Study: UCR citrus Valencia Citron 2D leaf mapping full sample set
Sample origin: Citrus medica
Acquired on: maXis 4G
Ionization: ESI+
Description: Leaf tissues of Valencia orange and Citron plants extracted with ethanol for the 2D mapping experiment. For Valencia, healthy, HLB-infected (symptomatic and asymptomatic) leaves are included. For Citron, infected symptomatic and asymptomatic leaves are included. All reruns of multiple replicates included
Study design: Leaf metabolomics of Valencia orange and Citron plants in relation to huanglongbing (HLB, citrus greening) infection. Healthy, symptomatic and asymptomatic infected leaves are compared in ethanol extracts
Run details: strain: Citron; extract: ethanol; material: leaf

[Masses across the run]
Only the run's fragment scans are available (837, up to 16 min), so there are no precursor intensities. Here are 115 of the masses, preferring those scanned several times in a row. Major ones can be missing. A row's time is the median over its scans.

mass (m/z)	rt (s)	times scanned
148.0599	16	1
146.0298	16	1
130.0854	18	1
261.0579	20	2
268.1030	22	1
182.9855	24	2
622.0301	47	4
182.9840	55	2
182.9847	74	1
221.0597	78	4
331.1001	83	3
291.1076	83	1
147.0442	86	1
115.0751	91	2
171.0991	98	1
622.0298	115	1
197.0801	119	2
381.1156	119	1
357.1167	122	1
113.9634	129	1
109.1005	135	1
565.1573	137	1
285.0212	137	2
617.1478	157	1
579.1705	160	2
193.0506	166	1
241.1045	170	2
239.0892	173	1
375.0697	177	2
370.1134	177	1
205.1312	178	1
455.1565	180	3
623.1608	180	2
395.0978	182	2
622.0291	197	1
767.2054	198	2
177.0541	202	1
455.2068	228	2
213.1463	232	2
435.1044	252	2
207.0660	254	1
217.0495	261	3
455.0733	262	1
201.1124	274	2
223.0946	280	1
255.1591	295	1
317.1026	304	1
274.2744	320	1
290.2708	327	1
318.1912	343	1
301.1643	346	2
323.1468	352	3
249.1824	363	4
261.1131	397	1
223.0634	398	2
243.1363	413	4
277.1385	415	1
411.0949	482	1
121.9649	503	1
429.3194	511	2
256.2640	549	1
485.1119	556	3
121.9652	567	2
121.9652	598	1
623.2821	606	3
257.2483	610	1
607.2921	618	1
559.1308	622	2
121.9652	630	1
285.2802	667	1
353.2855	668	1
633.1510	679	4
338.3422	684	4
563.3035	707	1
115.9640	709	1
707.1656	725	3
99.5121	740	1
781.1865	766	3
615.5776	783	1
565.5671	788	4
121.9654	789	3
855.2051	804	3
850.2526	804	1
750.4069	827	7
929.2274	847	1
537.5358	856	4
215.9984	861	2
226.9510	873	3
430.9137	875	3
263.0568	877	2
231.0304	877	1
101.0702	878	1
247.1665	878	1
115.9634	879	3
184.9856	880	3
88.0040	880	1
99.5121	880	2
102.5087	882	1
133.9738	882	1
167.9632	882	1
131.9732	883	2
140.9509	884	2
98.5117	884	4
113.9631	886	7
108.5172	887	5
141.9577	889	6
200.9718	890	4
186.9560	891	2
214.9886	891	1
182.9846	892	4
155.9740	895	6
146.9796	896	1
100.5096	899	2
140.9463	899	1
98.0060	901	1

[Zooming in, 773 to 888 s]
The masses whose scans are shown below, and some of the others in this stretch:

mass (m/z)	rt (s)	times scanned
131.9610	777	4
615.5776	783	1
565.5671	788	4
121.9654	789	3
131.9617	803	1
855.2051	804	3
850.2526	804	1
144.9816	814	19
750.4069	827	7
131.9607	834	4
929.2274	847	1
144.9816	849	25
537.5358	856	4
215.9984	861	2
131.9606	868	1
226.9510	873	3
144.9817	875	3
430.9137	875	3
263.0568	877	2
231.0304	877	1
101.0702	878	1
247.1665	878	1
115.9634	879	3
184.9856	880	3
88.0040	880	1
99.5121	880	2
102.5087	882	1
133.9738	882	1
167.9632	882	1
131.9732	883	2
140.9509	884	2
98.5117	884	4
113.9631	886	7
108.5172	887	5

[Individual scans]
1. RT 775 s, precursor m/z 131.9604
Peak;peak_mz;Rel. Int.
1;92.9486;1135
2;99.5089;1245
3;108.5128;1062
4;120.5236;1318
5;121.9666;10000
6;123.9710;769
Likely inorganic or metal-containing ion. A better scan would help confirm this.

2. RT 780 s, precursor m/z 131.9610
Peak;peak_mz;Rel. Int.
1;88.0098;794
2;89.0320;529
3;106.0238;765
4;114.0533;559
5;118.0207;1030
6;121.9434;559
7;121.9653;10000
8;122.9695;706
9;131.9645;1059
Likely inorganic or metal-containing ion. A better scan would help confirm this.

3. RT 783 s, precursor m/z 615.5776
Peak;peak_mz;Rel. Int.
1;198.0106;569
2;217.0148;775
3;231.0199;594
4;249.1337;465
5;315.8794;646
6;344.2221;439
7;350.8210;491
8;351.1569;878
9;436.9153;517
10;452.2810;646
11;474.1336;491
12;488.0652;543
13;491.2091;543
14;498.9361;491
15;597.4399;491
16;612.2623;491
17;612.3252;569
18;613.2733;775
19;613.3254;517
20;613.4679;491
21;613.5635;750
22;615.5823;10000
Composition C38H76N2NaO2+; not identified further. Another ion of the same compound would help confirm this.

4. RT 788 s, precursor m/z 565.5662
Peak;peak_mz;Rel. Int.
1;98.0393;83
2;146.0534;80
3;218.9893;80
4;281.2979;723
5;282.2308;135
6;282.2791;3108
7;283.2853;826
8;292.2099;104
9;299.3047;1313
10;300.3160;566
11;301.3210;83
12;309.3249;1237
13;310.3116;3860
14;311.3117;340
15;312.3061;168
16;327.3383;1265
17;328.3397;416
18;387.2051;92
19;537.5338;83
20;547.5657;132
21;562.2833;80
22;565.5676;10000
Likely N-[2-(hexadecanoylamino)ethyl]octadecanamide, CCCCCCCCCCCCCCCCCC(=O)NCCNC(=O)CCCCCCCCCCCCCCC or a close isomer (C36H72N2O2, [M+H]+).
Peaks:
565.5676 = precursor
327.3383 = C20H43N2O+
310.3116 = C20H40NO+
309.3249 = C20H41N2+
299.3047 = C18H39N2O+
282.2791 = C18H36NO+

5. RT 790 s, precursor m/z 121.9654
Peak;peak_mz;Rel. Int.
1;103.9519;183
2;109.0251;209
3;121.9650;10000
Likely inorganic or metal-containing ion. A better scan would help confirm this.

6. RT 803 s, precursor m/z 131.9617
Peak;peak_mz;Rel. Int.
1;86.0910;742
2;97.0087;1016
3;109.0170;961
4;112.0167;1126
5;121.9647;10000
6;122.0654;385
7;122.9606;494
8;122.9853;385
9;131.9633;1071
Likely inorganic or metal-containing ion. A better scan would help confirm this.

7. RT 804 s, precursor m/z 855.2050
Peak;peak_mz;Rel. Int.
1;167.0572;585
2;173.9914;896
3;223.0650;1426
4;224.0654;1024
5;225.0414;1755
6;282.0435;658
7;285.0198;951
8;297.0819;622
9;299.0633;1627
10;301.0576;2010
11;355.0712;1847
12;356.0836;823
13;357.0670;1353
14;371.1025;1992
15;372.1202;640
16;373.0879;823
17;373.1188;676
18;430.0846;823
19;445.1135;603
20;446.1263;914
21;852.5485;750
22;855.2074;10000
Ion formula probably C42H40NaO18+. A better scan would help confirm this.
Peaks:
855.2074 = precursor
297.0819 = C10H17O10+

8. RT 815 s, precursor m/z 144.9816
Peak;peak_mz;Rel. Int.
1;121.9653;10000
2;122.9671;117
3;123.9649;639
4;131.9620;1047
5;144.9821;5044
Likely inorganic or metal-containing ion.

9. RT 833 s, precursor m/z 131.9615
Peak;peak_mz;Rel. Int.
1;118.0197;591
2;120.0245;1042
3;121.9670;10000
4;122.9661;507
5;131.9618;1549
Likely inorganic or metal-containing ion. A better scan would help confirm this.

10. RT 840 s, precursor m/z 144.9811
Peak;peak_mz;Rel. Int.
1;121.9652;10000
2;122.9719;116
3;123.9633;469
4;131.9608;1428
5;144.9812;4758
Likely inorganic or metal-containing ion.

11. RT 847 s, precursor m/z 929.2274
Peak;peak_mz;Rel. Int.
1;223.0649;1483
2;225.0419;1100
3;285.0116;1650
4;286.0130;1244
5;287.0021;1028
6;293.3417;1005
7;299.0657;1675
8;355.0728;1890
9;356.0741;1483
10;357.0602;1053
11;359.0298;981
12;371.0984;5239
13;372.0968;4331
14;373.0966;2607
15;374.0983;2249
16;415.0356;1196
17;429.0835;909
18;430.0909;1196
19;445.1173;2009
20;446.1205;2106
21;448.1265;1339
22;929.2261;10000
Likely siloxane background ion. A better scan would help confirm this.

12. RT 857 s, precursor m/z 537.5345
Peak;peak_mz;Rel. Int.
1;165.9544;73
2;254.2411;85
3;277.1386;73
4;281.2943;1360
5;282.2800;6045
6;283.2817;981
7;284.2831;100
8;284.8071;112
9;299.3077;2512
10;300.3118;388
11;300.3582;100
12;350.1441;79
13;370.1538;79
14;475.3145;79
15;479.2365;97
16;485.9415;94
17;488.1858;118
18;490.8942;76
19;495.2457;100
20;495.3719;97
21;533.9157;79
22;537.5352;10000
Likely formula C34H68N2O2 ([M+H]+, ion C34H69N2O2+). A better scan would help confirm this.
Candidates for C34H68N2O2 [M+H]+, with the chance of each:
N-[2-(hexadecanoylamino)ethyl]hexadecanamide, CCCCCCCCCCCCCCCC(=O)NCCNC(=O)CCCCCCCCCCCCCCC, p=0.45
none of these, p=0.55
Peaks:
537.5352 = precursor
282.2800 = C18H36NO+
281.2943 = C18H37N2+

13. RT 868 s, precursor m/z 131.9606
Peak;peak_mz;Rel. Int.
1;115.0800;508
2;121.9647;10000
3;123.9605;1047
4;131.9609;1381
Likely inorganic or metal-containing ion. A better scan would help confirm this.

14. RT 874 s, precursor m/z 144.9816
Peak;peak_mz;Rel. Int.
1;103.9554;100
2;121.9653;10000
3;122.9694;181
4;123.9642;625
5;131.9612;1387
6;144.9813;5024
Likely inorganic or metal-containing ion.

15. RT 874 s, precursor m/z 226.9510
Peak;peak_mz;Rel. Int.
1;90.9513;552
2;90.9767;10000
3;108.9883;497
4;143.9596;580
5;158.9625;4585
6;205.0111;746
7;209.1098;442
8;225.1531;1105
Likely salt cluster ion.

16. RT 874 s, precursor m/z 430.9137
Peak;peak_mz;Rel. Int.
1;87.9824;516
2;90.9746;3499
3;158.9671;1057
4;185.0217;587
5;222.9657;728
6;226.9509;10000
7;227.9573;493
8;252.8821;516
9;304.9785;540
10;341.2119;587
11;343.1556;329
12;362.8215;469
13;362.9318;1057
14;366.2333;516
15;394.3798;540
Likely salt cluster ion.

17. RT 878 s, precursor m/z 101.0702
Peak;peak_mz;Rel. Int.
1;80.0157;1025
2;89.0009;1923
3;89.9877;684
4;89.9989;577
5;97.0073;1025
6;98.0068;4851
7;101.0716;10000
Ion formula probably C4H9N2O+. A better scan would help confirm this.

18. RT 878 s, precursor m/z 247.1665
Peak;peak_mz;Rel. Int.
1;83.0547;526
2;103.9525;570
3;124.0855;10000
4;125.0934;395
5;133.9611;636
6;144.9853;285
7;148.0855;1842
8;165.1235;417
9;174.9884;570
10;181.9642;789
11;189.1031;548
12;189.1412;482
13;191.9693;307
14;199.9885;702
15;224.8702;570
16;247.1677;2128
Composition C12H19N6+; not identified further. A better scan would help confirm this.
Peaks:
247.1677 = precursor
148.0855 = C8H10N3+ (C4H9N3 lost)
124.0855 = C6H10N3+

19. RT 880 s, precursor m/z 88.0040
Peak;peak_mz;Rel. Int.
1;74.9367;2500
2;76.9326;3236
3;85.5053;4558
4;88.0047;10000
Likely inorganic or metal-containing ion.

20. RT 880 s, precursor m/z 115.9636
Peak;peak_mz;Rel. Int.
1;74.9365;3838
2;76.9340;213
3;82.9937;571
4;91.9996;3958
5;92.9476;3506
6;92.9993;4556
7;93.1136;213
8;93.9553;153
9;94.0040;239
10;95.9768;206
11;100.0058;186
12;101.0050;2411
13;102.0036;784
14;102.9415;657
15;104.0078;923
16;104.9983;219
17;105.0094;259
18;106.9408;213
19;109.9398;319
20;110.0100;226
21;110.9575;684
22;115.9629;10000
Likely inorganic or metal-containing ion. A better scan would help confirm this.

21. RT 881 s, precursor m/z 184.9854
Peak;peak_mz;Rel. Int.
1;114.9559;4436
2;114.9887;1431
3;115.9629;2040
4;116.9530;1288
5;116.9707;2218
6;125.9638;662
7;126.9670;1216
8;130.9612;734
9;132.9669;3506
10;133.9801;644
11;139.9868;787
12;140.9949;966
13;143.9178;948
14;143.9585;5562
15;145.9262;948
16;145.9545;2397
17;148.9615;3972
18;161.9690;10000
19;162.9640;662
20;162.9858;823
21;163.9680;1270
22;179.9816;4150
Likely inorganic or metal-containing ion. A better scan would help confirm this.

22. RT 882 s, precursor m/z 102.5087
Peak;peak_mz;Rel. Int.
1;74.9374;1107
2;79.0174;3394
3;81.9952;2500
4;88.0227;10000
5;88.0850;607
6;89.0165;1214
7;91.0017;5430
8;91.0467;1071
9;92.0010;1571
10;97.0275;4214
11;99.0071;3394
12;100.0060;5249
No formula scored well. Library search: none.

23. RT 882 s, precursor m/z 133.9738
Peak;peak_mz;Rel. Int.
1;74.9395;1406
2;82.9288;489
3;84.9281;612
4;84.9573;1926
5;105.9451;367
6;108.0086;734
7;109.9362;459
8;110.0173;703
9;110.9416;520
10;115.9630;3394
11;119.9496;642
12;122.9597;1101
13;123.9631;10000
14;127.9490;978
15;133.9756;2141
Likely inorganic or metal-containing ion.

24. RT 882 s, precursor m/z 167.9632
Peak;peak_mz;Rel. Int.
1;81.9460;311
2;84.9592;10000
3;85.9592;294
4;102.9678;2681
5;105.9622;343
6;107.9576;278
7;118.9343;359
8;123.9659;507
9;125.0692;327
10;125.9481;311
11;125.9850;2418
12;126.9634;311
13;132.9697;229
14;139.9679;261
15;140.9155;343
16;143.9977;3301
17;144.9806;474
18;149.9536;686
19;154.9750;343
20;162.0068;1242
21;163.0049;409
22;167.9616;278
Likely inorganic or metal-containing ion.

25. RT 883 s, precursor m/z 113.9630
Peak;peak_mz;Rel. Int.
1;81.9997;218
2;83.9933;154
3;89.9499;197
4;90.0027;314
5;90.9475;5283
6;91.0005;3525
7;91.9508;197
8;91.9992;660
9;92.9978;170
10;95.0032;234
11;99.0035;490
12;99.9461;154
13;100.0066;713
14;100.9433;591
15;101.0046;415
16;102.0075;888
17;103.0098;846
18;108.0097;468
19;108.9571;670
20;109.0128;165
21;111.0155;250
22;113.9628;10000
Probably not a sample metabolite as such: iron adduct ion, FeC2H4NO+. A better scan would help confirm this.

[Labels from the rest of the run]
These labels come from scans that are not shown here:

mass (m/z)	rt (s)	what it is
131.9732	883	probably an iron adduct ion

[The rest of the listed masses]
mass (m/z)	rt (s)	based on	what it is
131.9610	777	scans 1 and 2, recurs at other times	probably an inorganic or metal-containing ion (perhaps background, or a peak's tail)
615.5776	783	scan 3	probably C38H76N2NaO2+
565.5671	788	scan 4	likely N-[2-(hexadecanoylamino)ethyl]octadecanamide or an isomer, C36H72N2O2 [M+H]+, usually a lab contaminant
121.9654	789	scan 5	probably an inorganic or metal-containing ion
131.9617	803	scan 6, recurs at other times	probably an inorganic or metal-containing ion (perhaps background, or a peak's tail)
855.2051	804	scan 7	tentatively C42H40NaO18+
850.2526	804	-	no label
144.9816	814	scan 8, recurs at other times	probably an inorganic or metal-containing ion (perhaps background, or a peak's tail)
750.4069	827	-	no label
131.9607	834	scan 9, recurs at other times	probably an inorganic or metal-containing ion (perhaps background, or a peak's tail)
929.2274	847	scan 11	probably a siloxane background ion
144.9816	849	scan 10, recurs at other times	probably an inorganic or metal-containing ion (perhaps background, or a peak's tail)
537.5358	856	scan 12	probably C34H68N2O2 [M+H]+
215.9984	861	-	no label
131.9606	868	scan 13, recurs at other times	probably an inorganic or metal-containing ion (perhaps background, or a peak's tail)
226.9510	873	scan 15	probably a salt cluster ion
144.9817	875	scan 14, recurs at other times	probably an inorganic or metal-containing ion (perhaps background, or a peak's tail)
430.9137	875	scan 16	probably a salt cluster ion
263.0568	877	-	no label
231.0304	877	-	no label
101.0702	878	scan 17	tentatively C4H9N2O+
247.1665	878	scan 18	probably C12H19N6+
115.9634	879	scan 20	probably an inorganic or metal-containing ion
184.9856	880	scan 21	probably an inorganic or metal-containing ion
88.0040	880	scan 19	probably an inorganic or metal-containing ion
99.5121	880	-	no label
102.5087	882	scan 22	no label
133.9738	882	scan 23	probably an inorganic or metal-containing ion
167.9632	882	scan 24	probably an inorganic or metal-containing ion
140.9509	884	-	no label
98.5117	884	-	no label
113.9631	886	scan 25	probably an iron adduct ion
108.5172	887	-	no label